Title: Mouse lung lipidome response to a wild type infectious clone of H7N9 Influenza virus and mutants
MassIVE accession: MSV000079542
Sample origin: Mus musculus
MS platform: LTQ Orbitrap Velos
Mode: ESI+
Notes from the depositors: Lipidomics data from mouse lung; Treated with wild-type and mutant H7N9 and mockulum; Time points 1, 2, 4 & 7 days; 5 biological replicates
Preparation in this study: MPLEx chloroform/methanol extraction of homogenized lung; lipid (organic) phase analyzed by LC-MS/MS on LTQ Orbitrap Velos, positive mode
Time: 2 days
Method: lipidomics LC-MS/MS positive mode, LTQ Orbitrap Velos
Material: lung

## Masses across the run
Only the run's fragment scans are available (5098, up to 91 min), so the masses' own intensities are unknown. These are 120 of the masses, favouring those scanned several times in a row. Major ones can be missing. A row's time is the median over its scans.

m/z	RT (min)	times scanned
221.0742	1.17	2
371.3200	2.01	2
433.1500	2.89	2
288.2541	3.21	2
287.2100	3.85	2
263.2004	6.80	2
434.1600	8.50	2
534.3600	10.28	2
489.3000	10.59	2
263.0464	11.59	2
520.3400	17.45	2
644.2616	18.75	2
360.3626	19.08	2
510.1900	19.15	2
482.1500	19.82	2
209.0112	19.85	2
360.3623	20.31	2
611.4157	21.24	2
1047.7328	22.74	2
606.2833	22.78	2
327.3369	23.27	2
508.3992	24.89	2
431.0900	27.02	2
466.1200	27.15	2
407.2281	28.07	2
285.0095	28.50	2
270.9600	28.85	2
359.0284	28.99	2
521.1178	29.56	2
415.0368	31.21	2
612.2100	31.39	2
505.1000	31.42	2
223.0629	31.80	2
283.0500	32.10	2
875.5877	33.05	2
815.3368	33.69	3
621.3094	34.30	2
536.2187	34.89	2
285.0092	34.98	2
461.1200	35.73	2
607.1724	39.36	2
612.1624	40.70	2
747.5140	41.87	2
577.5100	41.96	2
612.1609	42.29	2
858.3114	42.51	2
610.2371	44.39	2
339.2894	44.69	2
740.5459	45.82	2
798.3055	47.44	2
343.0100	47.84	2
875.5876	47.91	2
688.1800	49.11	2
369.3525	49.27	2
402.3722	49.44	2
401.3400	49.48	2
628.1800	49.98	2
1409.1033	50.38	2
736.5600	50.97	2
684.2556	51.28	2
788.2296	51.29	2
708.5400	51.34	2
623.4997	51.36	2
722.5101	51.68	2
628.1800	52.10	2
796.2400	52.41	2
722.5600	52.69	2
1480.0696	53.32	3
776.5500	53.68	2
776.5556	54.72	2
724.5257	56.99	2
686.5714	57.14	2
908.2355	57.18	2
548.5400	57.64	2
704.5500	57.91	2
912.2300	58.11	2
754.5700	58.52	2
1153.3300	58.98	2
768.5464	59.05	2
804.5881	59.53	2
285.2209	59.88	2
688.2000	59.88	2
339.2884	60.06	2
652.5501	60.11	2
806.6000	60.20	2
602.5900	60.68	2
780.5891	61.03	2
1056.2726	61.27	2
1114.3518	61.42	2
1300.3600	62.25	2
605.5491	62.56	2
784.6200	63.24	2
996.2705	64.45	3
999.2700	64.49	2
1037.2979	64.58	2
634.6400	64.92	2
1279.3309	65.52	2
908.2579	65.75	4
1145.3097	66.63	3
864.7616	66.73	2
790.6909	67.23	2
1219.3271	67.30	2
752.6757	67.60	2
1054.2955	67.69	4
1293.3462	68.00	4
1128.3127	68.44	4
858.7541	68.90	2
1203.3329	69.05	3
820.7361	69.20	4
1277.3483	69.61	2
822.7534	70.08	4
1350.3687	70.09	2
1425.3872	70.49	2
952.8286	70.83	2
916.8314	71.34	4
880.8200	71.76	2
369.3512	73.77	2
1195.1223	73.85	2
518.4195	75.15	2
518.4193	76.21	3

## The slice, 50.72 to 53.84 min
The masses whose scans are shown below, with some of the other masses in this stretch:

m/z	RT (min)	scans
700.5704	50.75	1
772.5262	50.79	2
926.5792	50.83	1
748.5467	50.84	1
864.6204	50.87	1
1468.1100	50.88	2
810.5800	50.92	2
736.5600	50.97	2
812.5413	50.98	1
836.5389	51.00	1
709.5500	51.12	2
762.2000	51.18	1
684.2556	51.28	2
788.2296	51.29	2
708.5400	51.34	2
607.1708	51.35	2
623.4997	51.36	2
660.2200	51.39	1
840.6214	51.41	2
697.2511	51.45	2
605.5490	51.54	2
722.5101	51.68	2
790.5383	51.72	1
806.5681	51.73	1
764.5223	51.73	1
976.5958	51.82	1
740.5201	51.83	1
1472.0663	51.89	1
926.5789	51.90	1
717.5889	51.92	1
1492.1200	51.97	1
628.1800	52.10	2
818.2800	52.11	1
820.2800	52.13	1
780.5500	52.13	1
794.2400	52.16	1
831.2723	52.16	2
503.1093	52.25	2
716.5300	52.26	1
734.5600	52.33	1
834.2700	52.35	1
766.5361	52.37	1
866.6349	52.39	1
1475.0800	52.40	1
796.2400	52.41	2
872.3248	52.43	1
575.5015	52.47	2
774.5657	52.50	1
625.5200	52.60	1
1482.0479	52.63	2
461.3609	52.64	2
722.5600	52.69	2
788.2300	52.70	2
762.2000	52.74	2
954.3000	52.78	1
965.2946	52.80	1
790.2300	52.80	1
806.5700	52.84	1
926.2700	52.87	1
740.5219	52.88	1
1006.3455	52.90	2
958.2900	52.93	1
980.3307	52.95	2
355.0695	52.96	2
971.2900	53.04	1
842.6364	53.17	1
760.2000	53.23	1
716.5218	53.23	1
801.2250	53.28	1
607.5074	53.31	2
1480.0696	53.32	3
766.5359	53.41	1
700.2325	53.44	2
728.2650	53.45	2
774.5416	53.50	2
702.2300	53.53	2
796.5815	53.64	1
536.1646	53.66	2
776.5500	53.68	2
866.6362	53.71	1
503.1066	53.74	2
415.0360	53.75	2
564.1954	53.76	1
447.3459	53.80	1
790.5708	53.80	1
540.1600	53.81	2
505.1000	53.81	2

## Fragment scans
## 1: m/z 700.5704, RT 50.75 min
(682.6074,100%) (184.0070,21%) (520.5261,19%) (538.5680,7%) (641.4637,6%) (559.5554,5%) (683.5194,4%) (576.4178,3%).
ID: Tentative composition C40H78NO8+. This scan alone may not settle the call. Much of the strong signal is not assigned to this ion.

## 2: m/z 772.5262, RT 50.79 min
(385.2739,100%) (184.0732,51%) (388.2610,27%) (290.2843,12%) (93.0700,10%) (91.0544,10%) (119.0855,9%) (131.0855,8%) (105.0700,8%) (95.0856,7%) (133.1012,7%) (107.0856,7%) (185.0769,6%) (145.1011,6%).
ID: The ion is C45H75NO7P+.
Fragment ions: m/z 91.0544 C7H7+ | m/z 93.0700 C7H9+ | m/z 95.0856 C7H11+ | m/z 105.0700 C8H9+ | m/z 107.0856 C8H11+ | m/z 119.0855 C9H11+ | m/z 131.0855 C10H11+ | m/z 133.1012 C10H13+ | m/z 145.1011 C11H13+ | m/z 184.0732 C5H15NO4P+ | m/z 290.2843 C20H36N+ | m/z 385.2739 C25H37O3+ | m/z 388.2610 C20H39NO4P+

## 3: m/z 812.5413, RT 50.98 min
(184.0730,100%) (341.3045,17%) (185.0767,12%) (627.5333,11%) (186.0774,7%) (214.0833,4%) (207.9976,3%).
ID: Ion C44H79NO10P+, likely [M+H]+ of C44H78NO10P; structure open. Class: Glycerophospholipids.
Fragment ions: m/z 184.0730 C5H15NO4P+ | m/z 341.3045 C21H41O3+ | m/z 627.5333 C41H71O4+

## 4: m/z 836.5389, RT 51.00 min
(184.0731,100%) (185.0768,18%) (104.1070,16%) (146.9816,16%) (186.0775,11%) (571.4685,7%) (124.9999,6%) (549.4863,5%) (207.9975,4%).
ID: Ion C46H79NO10P+, likely [M+H]+ of C46H78NO10P; structure open.
Fragment ions: m/z 104.1070 C5H14NO+ | m/z 124.9999 C2H6O4P+ | m/z 184.0731 C5H15NO4P+ | m/z 549.4863 C35H65O4+

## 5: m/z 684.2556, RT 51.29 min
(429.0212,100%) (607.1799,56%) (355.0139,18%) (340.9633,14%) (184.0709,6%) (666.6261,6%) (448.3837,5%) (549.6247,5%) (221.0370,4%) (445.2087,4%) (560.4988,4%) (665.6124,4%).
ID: Reads as siloxane background ion. This scan alone may not settle the call.

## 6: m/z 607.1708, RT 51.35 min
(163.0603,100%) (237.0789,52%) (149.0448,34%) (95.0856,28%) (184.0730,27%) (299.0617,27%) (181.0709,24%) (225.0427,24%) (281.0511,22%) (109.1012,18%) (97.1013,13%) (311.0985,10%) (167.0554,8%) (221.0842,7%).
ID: By mass alone: 109.1012 C8H13+, 97.1013 C7H13+, 95.0856 C7H11+.

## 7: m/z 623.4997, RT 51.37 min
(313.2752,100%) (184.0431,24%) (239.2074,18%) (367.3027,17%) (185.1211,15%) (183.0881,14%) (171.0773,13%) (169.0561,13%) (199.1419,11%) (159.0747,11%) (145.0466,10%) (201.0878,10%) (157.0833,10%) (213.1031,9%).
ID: The ion is C41H67O4+. This scan alone may not settle the call.

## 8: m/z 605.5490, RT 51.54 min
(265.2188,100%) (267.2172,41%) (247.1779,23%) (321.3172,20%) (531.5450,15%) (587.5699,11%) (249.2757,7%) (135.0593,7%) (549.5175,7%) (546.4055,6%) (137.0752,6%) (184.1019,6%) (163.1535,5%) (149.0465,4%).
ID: Tentative composition C39H73O4+.

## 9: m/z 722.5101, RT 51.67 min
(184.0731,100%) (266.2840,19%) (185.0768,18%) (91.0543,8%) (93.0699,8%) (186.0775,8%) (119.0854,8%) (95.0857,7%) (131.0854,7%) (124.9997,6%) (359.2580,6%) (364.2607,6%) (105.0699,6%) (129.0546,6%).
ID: The ion is C41H73NO7P+. Class: Glycerophospholipids.
Fragment ions: m/z 91.0543 C7H7+ | m/z 93.0699 C7H9+ | m/z 95.0857 C7H11+ | m/z 105.0699 C8H9+ | m/z 119.0854 C9H11+ | m/z 124.9997 C2H6O4P+ | m/z 129.0546 C6H9O3+ | m/z 131.0854 C10H11+ | m/z 184.0731 C5H15NO4P+ | m/z 266.2840 C18H36N+ | m/z 359.2580 C23H35O3+ | m/z 364.2607 C18H39NO4P+

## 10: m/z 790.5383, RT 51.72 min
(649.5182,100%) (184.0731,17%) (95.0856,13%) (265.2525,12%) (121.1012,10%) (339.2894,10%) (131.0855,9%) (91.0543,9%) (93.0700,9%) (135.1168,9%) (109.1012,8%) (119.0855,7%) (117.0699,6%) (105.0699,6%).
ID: The ion is C45H77NO8P+. Class: Glycerophospholipids.
Fragment ions: m/z 91.0543 C7H7+ | m/z 93.0700 C7H9+ | m/z 95.0856 C7H11+ | m/z 105.0699 C8H9+ | m/z 109.1012 C8H13+ | m/z 117.0699 C9H9+ | m/z 119.0855 C9H11+ | m/z 121.1012 C9H13+ | m/z 131.0855 C10H11+ | m/z 135.1168 C10H15+ | m/z 184.0731 C5H15NO4P+ | m/z 265.2525 C18H33O+ | m/z 339.2894 C21H39O3+ | m/z 649.5182 C43H69O4+

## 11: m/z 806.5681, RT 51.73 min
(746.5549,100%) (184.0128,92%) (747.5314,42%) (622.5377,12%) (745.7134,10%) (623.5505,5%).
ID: Tentative composition C46H81NO8P+. This scan alone may not settle the call.
Fragment ions: m/z 623.5505 C39H76O3P+ | m/z 747.5314 C44H76O7P+

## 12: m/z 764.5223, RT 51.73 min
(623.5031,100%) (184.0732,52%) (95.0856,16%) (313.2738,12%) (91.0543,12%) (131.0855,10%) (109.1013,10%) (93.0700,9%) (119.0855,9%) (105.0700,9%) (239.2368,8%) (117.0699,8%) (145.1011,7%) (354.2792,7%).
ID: The ion is C43H75NO8P+.
Fragment ions: m/z 91.0543 C7H7+ | m/z 93.0700 C7H9+ | m/z 95.0856 C7H11+ | m/z 105.0700 C8H9+ | m/z 109.1013 C8H13+ | m/z 117.0699 C9H9+ | m/z 119.0855 C9H11+ | m/z 131.0855 C10H11+ | m/z 145.1011 C11H13+ | m/z 184.0732 C5H15NO4P+ | m/z 239.2368 C16H31O+ | m/z 313.2738 C19H37O3+ | m/z 354.2792 C24H36NO+ | m/z 623.5031 C41H67O4+

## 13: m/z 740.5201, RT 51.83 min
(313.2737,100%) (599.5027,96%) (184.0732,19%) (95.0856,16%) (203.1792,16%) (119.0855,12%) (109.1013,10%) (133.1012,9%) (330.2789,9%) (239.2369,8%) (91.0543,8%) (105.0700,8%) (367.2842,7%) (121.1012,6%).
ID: The ion is C41H75NO8P+.
Fragment ions: m/z 91.0543 C7H7+ | m/z 95.0856 C7H11+ | m/z 105.0700 C8H9+ | m/z 109.1013 C8H13+ | m/z 119.0855 C9H11+ | m/z 121.1012 C9H13+ | m/z 133.1012 C10H13+ | m/z 184.0732 C5H15NO4P+ | m/z 203.1792 C15H23+ | m/z 239.2369 C16H31O+ | m/z 313.2737 C19H37O3+ | m/z 330.2789 C22H36NO+ | m/z 367.2842 C22H39O4+ | m/z 599.5027 C39H67O4+

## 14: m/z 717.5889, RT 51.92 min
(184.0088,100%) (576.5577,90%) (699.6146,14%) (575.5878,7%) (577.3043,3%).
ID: Tentative composition C40H82N2O6P+. This scan alone may not settle the call.

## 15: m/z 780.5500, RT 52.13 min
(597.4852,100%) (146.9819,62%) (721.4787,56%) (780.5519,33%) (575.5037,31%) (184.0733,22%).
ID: Ion C42H80NNaO8P+, likely [M+Na]+ of C42H80NO8P; structure open. Class: Glycerophospholipids.
Fragment ions: m/z 146.9819 C2H5NaO4P+ | m/z 721.4787 C39H71NaO8P+ | m/z 780.5519 C42H80NNaO8P+ (precursor)

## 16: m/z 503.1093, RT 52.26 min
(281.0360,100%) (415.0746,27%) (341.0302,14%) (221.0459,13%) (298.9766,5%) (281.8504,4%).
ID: Reads as nickel adduct ion (NiC15H31N3O10S+).

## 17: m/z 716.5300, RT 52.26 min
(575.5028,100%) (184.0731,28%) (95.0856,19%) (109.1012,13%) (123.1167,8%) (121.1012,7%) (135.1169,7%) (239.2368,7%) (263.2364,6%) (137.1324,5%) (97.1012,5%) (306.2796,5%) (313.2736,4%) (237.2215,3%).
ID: Candidate ion formulas, none certain: C39H74NO10+ 0.75. Assuming C39H74NO10+: fragments: 575.5028 C37H67O4+, 306.2796 C20H36NO+, 263.2364 C18H31O+, 239.2368 C16H31O+, 137.1324 C10H17+, 135.1169 C10H15+, 123.1167 C9H15+, 121.1012 C9H13+, 109.1012 C8H13+, 97.1012 C7H13+, 95.0856 C7H11+.

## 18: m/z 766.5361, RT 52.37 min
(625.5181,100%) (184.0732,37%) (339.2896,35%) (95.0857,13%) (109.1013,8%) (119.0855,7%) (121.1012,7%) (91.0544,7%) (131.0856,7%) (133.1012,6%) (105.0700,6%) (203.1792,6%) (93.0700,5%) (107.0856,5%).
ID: The ion is C43H77NO8P+. Class: Glycerophospholipids.
Fragment ions: m/z 91.0544 C7H7+ | m/z 93.0700 C7H9+ | m/z 95.0857 C7H11+ | m/z 105.0700 C8H9+ | m/z 107.0856 C8H11+ | m/z 109.1013 C8H13+ | m/z 119.0855 C9H11+ | m/z 121.1012 C9H13+ | m/z 131.0856 C10H11+ | m/z 133.1012 C10H13+ | m/z 184.0732 C5H15NO4P+ | m/z 203.1792 C15H23+ | m/z 339.2896 C21H39O3+ | m/z 625.5181 C41H69O4+

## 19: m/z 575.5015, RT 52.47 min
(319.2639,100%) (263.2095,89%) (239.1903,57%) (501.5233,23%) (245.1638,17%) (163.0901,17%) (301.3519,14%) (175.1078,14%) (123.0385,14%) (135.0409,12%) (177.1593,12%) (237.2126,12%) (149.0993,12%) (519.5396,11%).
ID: Tentative composition C37H67O4+.

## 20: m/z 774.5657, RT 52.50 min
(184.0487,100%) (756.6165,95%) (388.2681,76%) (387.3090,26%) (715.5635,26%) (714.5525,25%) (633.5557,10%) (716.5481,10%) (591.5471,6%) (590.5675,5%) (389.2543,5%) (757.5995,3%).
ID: Tentatively the lipid PS 36:0 (C42H82NO10P, [M+H-H2O]+). This scan alone may not settle the call.
Fragment ions: m/z 387.3090 C22H43O5+ | m/z 388.2681 C20H38NO6+ | m/z 591.5471 C35H76O4P+ | m/z 633.5557 C37H78O5P+ | m/z 715.5635 C41H80O7P+

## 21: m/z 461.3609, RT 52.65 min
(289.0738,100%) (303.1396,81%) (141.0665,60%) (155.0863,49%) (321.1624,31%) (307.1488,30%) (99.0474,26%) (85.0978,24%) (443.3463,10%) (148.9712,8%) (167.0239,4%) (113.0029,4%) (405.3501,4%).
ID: Tentative composition C29H49O4+. This scan alone may not settle the call. Much of the strong signal is not assigned to this ion.

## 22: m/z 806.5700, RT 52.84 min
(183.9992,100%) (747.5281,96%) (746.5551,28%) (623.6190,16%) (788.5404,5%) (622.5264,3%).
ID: Tentative composition C46H81NO8P+. This scan alone may not settle the call.

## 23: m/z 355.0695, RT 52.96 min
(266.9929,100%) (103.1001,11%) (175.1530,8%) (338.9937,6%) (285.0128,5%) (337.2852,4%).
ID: Reads as siloxane background ion. This scan alone may not settle the call.

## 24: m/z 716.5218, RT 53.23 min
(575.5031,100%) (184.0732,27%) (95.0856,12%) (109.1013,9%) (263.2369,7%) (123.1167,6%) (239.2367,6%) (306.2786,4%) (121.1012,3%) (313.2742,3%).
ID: The ion is C39H75NO8P+. Class: Glycerophospholipids.
Fragment ions: m/z 95.0856 C7H11+ | m/z 109.1013 C8H13+ | m/z 123.1167 C9H15+ | m/z 184.0732 C5H15NO4P+ | m/z 239.2367 C16H31O+ | m/z 263.2369 C18H31O+ | m/z 306.2786 C20H36NO+ | m/z 575.5031 C37H67O4+

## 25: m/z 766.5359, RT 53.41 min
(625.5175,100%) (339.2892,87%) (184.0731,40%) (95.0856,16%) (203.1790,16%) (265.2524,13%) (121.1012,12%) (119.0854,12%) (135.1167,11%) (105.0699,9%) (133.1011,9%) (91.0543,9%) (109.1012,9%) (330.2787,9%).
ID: The ion is C43H77NO8P+.
Fragment ions: m/z 91.0543 C7H7+ | m/z 95.0856 C7H11+ | m/z 105.0699 C8H9+ | m/z 109.1012 C8H13+ | m/z 119.0854 C9H11+ | m/z 121.1012 C9H13+ | m/z 133.1011 C10H13+ | m/z 135.1167 C10H15+ | m/z 184.0731 C5H15NO4P+ | m/z 203.1790 C15H23+ | m/z 265.2524 C18H33O+ | m/z 330.2787 C22H36NO+ | m/z 339.2892 C21H39O3+

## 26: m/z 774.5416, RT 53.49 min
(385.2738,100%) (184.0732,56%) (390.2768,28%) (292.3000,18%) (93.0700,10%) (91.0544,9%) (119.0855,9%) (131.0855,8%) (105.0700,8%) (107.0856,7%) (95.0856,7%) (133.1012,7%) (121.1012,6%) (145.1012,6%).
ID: The ion is C45H77NO7P+. Class: Glycerophospholipids.
Fragment ions: m/z 91.0544 C7H7+ | m/z 93.0700 C7H9+ | m/z 95.0856 C7H11+ | m/z 105.0700 C8H9+ | m/z 107.0856 C8H11+ | m/z 119.0855 C9H11+ | m/z 121.1012 C9H13+ | m/z 131.0855 C10H11+ | m/z 133.1012 C10H13+ | m/z 145.1012 C11H13+ | m/z 184.0732 C5H15NO4P+ | m/z 292.3000 C20H38N+ | m/z 385.2738 C25H37O3+ | m/z 390.2768 C20H41NO4P+

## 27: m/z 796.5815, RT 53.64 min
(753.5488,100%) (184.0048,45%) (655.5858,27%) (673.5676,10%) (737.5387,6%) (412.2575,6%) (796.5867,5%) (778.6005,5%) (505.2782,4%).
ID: Tentative composition C45H83NO8P+. This scan alone may not settle the call.

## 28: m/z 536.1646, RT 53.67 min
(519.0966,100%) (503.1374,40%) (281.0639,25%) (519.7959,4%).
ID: Reads as siloxane background ion. This scan alone may not settle the call.

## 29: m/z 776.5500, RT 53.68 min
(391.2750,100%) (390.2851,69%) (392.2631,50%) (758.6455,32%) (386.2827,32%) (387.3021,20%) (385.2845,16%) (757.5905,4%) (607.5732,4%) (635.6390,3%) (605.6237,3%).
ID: Tentative composition C45H77NO7P+. The selected precursor is its M+2 isotope peak.

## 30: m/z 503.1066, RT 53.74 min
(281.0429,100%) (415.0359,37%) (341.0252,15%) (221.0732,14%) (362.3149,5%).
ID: Reads as siloxane background ion. This scan alone may not settle the call.

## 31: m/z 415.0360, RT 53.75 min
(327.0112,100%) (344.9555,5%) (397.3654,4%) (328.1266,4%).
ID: Reads as inorganic or metal-containing ion. This scan alone may not settle the call.

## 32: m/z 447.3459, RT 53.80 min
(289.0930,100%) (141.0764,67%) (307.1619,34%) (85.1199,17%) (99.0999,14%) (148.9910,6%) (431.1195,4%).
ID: Tentative composition C28H47O4+. This scan alone may not settle the call. Much of the strong signal is not assigned to this ion.

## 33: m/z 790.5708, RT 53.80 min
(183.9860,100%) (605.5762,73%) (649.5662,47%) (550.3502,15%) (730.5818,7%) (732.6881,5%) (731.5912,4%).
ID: Tentative composition C44H82NNaO7P+. Another ion of the same compound would help confirm this.

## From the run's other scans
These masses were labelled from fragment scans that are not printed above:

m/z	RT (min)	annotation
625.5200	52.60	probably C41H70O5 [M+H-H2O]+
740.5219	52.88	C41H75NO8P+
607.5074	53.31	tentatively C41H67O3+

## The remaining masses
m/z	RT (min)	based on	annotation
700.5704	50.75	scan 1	tentatively C40H78NO8+ (the spectrum may be mixed)
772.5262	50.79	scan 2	C45H75NO7P+
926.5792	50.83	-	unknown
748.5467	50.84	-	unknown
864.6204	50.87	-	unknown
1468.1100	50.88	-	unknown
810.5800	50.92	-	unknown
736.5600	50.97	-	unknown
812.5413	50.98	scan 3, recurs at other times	probably C44H78NO10P [M+H]+ (perhaps background, or a peak's tail)
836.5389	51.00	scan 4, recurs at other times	probably C46H78NO10P [M+H]+ (perhaps background, or a peak's tail)
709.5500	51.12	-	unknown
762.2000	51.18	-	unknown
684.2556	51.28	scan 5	probably a siloxane background ion
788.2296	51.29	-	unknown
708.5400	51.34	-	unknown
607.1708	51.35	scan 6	unknown
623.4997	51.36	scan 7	probably C41H67O4+
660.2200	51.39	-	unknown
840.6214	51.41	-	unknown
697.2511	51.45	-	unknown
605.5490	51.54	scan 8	tentatively C39H73O4+
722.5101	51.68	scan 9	C41H73NO7P+
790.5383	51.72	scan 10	C45H77NO8P+
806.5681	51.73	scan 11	tentatively C46H81NO8P+
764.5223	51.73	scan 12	C43H75NO8P+
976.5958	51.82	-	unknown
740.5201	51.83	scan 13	C41H75NO8P+
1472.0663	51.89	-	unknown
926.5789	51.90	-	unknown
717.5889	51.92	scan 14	tentatively C40H82N2O6P+
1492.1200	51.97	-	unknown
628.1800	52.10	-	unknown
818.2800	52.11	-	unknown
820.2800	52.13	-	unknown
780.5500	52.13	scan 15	probably C42H80NO8P [M+Na]+
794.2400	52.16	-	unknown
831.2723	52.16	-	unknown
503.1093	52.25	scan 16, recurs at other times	probably a nickel adduct ion (perhaps background, or a peak's tail)
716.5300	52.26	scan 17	unknown
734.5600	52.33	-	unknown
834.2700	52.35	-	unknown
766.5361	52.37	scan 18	C43H77NO8P+
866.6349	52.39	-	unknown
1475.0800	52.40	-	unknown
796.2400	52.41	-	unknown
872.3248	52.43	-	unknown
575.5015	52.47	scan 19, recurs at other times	tentatively C37H67O4+ (perhaps background, or a peak's tail)
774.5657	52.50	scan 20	tentatively PS 36:0, C42H82NO10P [M+H-H2O]+
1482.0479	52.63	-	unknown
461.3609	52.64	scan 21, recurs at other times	tentatively C29H49O4+ (the spectrum may be mixed) (perhaps background, or a peak's tail)
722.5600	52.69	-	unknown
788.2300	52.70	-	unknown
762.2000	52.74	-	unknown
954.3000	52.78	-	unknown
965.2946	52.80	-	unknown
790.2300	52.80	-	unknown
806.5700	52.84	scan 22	tentatively C46H81NO8P+
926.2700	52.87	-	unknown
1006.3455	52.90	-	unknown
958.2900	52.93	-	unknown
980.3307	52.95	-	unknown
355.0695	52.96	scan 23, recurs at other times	probably a siloxane background ion (perhaps background, or a peak's tail)
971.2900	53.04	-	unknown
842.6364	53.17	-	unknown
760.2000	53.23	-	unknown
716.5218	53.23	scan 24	C39H75NO8P+
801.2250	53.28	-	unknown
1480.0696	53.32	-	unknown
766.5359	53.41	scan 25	C43H77NO8P+
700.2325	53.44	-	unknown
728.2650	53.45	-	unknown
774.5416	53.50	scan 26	C45H77NO7P+
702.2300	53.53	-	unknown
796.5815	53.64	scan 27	tentatively C45H83NO8P+
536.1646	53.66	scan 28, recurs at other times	probably a siloxane background ion (perhaps background, or a peak's tail)
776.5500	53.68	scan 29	perhaps an isotope peak of C45H77NO7P+
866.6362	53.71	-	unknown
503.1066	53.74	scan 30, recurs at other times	probably a siloxane background ion (perhaps background, or a peak's tail)
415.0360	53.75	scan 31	probably an inorganic or metal-containing ion
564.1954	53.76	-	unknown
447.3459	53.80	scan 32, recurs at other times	tentatively C28H47O4+ (the spectrum may be mixed) (perhaps background, or a peak's tail)
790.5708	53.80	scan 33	tentatively C44H82NNaO7P+
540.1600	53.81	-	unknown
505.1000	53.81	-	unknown